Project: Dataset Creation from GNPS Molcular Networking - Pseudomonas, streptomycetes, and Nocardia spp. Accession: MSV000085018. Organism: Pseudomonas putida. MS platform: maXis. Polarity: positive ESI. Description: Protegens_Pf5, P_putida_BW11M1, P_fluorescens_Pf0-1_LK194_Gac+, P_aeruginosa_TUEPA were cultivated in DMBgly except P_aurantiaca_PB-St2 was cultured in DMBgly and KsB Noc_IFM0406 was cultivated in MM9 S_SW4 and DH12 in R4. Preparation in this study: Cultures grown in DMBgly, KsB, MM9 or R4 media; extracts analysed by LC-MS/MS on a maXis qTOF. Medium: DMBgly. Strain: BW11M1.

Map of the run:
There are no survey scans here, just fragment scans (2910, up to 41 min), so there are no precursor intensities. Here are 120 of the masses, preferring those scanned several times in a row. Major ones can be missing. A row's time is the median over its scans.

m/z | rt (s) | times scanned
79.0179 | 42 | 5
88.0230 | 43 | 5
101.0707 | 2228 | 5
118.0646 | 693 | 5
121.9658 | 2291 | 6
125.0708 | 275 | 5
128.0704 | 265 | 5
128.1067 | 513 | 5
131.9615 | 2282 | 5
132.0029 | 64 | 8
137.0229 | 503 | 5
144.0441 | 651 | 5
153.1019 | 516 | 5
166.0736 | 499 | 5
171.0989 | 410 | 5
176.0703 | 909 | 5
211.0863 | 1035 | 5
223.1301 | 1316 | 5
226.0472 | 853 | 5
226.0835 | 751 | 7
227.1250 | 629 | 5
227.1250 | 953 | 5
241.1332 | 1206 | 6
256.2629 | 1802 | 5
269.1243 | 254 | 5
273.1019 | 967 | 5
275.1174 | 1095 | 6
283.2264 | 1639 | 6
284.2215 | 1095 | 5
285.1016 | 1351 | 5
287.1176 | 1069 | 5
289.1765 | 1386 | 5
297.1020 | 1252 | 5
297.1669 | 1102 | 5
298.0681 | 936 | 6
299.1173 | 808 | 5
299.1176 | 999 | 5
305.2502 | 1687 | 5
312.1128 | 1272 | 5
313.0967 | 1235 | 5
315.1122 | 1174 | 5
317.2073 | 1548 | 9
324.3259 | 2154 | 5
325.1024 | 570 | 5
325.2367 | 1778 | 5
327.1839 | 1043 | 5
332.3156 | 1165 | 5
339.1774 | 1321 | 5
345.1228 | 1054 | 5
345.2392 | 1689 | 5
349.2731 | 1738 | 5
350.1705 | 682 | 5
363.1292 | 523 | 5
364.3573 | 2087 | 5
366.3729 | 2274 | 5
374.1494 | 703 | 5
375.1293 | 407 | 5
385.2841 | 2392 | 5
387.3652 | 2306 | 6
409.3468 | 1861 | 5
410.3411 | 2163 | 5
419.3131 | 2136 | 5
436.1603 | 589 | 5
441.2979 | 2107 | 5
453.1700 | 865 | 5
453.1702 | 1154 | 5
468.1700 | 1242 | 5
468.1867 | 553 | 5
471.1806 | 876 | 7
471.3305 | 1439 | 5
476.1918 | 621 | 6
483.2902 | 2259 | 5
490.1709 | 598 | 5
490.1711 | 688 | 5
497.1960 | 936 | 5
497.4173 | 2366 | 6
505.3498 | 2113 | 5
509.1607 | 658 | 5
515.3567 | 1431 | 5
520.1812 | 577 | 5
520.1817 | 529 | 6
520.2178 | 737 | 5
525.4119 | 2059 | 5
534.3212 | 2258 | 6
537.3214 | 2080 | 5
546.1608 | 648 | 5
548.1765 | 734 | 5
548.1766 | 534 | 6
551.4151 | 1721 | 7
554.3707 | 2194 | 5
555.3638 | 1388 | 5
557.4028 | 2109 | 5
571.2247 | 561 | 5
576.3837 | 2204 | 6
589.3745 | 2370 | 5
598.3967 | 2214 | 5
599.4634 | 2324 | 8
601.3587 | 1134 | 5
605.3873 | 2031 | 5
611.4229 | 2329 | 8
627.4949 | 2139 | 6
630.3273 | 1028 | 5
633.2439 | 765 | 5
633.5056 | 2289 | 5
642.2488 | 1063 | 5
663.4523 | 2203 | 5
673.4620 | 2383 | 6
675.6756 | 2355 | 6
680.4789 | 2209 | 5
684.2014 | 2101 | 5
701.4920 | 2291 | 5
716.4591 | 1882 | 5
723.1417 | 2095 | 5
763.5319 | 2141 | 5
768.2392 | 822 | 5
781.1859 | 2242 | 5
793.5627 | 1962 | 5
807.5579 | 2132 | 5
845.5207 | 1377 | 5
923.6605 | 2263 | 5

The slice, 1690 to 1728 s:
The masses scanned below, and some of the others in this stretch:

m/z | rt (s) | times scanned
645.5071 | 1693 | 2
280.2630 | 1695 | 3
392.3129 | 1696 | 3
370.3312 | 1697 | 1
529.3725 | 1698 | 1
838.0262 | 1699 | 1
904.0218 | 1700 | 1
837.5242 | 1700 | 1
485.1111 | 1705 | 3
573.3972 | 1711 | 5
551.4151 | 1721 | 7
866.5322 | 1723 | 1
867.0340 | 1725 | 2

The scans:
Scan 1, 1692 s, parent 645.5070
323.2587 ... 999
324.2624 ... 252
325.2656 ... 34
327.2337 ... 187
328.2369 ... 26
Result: Fragments: 327.2337 C22H31O2+, 323.2587 C20H35O3+. Ion formula C40H69O6+; adduct and structure open. (p = 0.94)

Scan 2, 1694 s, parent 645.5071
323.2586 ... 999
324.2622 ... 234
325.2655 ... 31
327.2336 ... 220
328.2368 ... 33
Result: Ion formula C40H69O6+; adduct and structure open. (p = 0.94)

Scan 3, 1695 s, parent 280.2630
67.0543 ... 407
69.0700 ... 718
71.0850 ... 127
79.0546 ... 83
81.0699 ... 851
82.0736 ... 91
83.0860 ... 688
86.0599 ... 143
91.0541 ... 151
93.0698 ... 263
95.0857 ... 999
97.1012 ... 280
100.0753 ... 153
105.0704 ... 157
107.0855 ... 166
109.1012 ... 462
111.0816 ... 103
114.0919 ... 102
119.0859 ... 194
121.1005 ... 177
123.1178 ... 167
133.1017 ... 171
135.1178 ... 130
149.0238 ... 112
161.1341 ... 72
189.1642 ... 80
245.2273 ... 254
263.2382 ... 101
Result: Mass differences fit NH3 to 263.2382, H2O + NH3 to 245.2273. Peaks explained: 109.1012 C8H13+, 95.0857 C7H11+, 83.0860 C6H11+, 81.0699 C6H9+, 69.0700 C5H9+, 67.0543 C5H7+. Tentatively the lipid FA 18:2 amide (C18H33NO, [M+H]+). (p = 0.65)

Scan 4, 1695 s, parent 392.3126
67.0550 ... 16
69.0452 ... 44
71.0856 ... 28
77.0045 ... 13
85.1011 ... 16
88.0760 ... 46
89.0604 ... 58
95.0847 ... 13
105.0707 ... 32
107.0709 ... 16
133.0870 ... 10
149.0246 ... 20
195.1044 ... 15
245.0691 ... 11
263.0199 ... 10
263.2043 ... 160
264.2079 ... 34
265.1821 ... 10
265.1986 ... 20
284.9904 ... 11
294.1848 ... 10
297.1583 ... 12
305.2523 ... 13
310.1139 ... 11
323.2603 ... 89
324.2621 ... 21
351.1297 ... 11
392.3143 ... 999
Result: Ion formula C22H43NNaO3+; adduct and structure open. Another ion of the same compound would help confirm this.

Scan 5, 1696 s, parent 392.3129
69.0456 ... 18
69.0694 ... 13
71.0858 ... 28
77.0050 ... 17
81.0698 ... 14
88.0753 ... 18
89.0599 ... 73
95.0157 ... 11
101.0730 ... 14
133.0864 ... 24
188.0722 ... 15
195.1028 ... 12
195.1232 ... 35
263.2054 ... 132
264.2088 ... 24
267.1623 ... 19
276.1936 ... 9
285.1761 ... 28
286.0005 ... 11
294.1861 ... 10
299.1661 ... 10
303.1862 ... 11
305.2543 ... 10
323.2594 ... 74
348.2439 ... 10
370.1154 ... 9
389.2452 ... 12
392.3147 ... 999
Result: Ion formula C22H43NNaO3+; adduct and structure open. Another ion of the same compound would help confirm this.

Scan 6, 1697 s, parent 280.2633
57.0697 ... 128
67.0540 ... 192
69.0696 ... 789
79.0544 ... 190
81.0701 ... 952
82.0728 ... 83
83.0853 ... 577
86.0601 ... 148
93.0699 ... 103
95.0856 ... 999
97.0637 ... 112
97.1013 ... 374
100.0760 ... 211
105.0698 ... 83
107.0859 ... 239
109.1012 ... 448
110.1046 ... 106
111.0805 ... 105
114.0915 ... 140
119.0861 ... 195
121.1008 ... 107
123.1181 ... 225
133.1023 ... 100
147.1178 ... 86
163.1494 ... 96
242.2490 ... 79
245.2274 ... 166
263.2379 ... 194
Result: Mass differences fit NH3 to 263.2379, H2O + NH3 to 245.2274. Assigned product ions: 95.0856 C7H11+, 81.0701 C6H9+. Tentatively the lipid FA 18:2 amide (C18H33NO, [M+H]+). (p = 0.65)

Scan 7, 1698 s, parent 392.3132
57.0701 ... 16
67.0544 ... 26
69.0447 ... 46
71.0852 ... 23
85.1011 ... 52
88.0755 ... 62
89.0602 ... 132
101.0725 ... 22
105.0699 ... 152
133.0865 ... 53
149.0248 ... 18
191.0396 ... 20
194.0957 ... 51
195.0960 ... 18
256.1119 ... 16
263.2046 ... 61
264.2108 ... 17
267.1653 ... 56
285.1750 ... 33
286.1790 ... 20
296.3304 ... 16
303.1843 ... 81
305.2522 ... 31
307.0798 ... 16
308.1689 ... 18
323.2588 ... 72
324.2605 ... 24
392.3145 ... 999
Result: Tentatively the lipid FA 18:1 amide of 2-(2-aminoethoxy)ethanol (C22H43NO3, [M+Na]+). Another ion of the same compound would help confirm this. (p = 0.50)

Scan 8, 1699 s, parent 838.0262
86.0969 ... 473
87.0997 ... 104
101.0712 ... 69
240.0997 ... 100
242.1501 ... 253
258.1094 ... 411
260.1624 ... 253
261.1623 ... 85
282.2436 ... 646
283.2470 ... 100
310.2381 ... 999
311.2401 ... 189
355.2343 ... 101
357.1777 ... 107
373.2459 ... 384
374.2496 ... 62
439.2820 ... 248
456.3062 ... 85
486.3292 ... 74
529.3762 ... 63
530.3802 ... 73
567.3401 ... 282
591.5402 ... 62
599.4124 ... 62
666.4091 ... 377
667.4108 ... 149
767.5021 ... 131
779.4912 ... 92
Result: Fragments with one fitting formula: 101.0712 C4H9N2O+, 86.0969 C5H12N+. Possible markers: 86.0969 (leucine or isoleucine immonium).

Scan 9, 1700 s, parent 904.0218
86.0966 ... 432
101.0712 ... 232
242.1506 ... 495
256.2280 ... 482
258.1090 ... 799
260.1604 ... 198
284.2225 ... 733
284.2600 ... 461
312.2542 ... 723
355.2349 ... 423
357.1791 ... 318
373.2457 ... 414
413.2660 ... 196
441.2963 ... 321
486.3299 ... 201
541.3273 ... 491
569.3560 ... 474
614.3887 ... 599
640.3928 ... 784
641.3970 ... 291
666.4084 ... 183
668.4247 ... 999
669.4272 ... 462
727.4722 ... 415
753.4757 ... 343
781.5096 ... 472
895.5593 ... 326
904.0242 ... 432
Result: Fragments with one fitting formula: 101.0712 C4H9N2O+, 86.0966 C5H12N+. Possible markers: 86.0966 (leucine or isoleucine immonium).

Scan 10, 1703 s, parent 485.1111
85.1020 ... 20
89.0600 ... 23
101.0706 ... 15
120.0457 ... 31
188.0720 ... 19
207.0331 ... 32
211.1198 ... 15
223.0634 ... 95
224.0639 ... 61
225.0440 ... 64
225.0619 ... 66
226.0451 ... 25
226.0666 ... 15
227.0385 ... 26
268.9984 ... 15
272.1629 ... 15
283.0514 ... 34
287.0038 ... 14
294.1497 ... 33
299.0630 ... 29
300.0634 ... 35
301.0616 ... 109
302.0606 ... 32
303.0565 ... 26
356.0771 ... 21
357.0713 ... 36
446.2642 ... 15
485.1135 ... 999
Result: Fragments with one fitting formula: 101.0706 C4H9N2O+, 89.0600 C4H9O2+. Possible markers: 89.0600 (polyethylene glycol unit).

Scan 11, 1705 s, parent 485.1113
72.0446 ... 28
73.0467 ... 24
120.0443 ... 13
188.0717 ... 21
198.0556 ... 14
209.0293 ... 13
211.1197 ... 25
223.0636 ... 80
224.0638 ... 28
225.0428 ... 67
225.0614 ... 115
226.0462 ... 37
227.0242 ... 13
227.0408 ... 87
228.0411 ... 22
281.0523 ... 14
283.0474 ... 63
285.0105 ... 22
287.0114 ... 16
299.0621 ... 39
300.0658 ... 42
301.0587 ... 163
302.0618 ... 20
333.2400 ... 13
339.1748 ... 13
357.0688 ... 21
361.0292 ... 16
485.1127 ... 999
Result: Fragments with one fitting formula: 72.0446 C3H6NO+.

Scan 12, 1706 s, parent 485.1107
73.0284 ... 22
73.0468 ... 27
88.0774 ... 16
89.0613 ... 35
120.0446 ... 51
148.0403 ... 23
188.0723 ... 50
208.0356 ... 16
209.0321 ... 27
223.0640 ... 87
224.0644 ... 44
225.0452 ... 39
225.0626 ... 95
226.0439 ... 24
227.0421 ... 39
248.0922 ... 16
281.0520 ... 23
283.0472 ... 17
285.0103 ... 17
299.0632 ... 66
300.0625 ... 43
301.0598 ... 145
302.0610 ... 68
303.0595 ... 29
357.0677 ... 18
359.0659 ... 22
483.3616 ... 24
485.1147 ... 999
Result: Fragments with one fitting formula: 73.0284 C3H5O2+.

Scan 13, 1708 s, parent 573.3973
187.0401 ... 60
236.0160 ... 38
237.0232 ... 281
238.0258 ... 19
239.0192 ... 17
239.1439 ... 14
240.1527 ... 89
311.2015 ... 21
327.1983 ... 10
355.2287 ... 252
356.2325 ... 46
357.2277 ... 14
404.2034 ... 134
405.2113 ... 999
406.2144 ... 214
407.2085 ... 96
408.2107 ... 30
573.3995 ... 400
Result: Fragment formulas: 405.2113 C18H38NaO4S2+, 355.2287 C18H36NaO3S+, 237.0232 C6H14NaO4S2+. Tentative composition C30H62NaO4S2+. (p = 0.63)

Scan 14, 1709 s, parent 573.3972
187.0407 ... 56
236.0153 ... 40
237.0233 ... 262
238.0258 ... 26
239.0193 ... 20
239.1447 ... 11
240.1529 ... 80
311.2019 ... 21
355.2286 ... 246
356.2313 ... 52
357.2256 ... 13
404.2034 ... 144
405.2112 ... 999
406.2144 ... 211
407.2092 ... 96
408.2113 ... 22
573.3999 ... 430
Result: Tentative composition C30H62NaO4S2+. (p = 0.63)

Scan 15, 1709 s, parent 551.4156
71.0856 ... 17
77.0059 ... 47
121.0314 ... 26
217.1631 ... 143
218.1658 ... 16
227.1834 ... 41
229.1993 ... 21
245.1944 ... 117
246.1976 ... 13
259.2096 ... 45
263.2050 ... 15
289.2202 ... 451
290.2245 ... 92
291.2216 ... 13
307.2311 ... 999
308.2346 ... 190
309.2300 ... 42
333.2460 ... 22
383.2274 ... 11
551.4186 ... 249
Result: Assigned product ions: 307.2311 C16H35O3S+, 289.2202 C16H33O2S+, 217.1631 C12H25OS+. Ion C30H63O4S2+, likely [M+H]+ of C30H62O4S2; structure open. (p = 0.91).
Structure candidates for C30H62O4S2 [M+H]+, most likely first: CCCCCCCCCCCCS(=O)CCOCCOCCS(=O)CCCCCCCCCCCC (in silico) 0.19 | other 0.81

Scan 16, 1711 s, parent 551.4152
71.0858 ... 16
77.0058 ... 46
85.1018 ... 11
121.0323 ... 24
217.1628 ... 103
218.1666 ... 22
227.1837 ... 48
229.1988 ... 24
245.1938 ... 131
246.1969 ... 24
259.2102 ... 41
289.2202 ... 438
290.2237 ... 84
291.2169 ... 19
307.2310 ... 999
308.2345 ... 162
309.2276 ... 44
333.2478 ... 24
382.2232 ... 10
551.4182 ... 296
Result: Peaks explained: 307.2310 C16H35O3S+, 289.2202 C16H33O2S+, 245.1938 C14H29OS+, 217.1628 C12H25OS+. Ion C30H63O4S2+, likely [M+H]+ of C30H62O4S2; structure open. (p = 0.91).
Structure candidates for C30H62O4S2 [M+H]+, most likely first: CCCCCCCCCCCCS(=O)CCOCCOCCS(=O)CCCCCCCCCCCC (in silico) 0.19 | other 0.81

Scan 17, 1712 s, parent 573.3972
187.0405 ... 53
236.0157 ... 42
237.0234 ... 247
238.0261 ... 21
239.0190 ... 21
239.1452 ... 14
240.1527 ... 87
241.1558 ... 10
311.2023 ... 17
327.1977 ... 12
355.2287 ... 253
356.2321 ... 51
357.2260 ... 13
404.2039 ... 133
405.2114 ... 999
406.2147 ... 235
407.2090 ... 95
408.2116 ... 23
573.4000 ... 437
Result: Assigned ions: 405.2114 C18H38NaO4S2+, 355.2287 C18H36NaO3S+, 237.0234 C6H14NaO4S2+, 187.0405 C6H12NaO3S+. Tentative composition C30H62NaO4S2+. (p = 0.63)

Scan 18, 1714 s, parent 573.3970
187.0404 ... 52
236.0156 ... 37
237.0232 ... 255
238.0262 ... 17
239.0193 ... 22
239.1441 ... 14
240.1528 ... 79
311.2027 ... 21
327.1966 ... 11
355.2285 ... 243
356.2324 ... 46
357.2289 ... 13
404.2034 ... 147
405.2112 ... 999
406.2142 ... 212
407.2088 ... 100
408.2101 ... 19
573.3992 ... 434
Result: Fragments: 405.2112 C18H38NaO4S2+, 355.2285 C18H36NaO3S+, 237.0232 C6H14NaO4S2+. Tentative composition C30H62NaO4S2+. (p = 0.63)

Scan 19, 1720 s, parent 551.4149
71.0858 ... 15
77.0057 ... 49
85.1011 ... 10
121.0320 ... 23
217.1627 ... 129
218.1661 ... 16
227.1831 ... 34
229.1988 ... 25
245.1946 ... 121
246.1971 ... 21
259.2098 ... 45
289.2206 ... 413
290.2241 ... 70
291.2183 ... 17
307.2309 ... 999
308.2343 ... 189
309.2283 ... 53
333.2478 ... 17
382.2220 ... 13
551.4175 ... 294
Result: Ion C30H63O4S2+, likely [M+H]+ of C30H62O4S2; structure open. (p = 0.91).
Structure candidates for C30H62O4S2 [M+H]+, most likely first: CCCCCCCCCCCCS(=O)CCOCCOCCS(=O)CCCCCCCCCCCC (in silico) 0.19 | other 0.81

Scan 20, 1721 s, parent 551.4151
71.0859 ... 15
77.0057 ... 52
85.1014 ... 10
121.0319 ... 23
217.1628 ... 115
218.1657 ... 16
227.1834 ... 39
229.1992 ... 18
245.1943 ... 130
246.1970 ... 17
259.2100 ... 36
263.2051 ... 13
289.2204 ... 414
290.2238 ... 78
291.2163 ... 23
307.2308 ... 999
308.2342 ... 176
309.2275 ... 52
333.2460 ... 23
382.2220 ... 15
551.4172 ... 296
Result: Ion C30H63O4S2+, likely [M+H]+ of C30H62O4S2; structure open. (p = 0.91).
Structure candidates for C30H62O4S2 [M+H]+, most likely first: CCCCCCCCCCCCS(=O)CCOCCOCCS(=O)CCCCCCCCCCCC (in silico) 0.19 | other 0.81

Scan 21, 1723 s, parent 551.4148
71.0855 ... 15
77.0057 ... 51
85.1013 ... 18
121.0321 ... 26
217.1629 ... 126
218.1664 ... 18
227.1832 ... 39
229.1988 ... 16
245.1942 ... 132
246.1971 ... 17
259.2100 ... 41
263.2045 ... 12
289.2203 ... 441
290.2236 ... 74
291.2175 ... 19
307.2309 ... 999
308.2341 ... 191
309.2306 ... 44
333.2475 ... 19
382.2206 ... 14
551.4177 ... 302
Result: Fragment formulas: 307.2309 C16H35O3S+, 289.2203 C16H33O2S+. Ion C30H63O4S2+, likely [M+H]+ of C30H62O4S2; structure open. (p = 0.91).
Structure candidates for C30H62O4S2 [M+H]+, most likely first: CCCCCCCCCCCCS(=O)CCOCCOCCS(=O)CCCCCCCCCCCC (in silico) 0.19 | other 0.81

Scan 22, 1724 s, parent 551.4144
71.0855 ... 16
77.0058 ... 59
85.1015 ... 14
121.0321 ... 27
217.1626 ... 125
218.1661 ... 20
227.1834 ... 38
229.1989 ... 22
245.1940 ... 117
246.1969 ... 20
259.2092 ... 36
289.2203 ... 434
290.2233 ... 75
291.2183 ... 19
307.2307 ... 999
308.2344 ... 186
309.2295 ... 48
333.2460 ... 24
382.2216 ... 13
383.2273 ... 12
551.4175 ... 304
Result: Assigned product ions: 307.2307 C16H35O3S+, 289.2203 C16H33O2S+, 245.1940 C14H29OS+, 217.1626 C12H25OS+. Ion C30H63O4S2+, likely [M+H]+ of C30H62O4S2; structure open. (p = 0.91).
Structure candidates for C30H62O4S2 [M+H]+, most likely first: CCCCCCCCCCCCS(=O)CCOCCOCCS(=O)CCCCCCCCCCCC (in silico) 0.19 | other 0.81

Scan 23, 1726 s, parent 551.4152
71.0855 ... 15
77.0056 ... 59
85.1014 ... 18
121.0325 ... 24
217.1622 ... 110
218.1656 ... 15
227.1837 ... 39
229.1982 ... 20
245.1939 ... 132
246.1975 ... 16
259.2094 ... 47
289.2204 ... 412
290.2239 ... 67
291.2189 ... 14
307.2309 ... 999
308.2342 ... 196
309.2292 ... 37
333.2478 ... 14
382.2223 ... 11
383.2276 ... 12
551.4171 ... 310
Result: Ion C30H63O4S2+, likely [M+H]+ of C30H62O4S2; structure open. (p = 0.91).
Structure candidates for C30H62O4S2 [M+H]+, most likely first: CCCCCCCCCCCCS(=O)CCOCCOCCS(=O)CCCCCCCCCCCC (in silico) 0.19 | other 0.81

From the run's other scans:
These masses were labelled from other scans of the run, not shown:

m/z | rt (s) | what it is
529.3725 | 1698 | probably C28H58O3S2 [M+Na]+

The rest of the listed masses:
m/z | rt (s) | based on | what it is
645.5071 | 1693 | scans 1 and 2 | C40H69O6+
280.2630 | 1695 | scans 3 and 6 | tentatively FA 18:2 amide, C18H33NO [M+H]+
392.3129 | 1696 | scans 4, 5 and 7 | tentatively FA 18:1 amide of 2-(2-aminoethoxy)ethanol, C22H43NO3 [M+Na]+, usually a lab contaminant
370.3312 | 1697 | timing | probably [M+H]+ of the molecule that gives 392.3129 (tentatively FA 18:1 amide of 2-(2-aminoethoxy)ethanol), usually a lab contaminant
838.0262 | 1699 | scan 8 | unassigned
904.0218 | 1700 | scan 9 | unassigned
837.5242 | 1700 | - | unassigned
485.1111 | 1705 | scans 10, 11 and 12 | unassigned
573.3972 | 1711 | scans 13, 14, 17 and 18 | tentatively C30H62NaO4S2+
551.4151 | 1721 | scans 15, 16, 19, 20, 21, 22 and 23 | probably C30H62O4S2 [M+H]+
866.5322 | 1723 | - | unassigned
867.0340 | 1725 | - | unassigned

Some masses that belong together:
- At 1696 s, 2 masses probably come from one molecule, tentatively FA 18:1 amide of 2-(2-aminoethoxy)ethanol (C22H43NO3), usually a lab contaminant: 392.3129 [M+Na]+ and 370.3312 [M+H]+.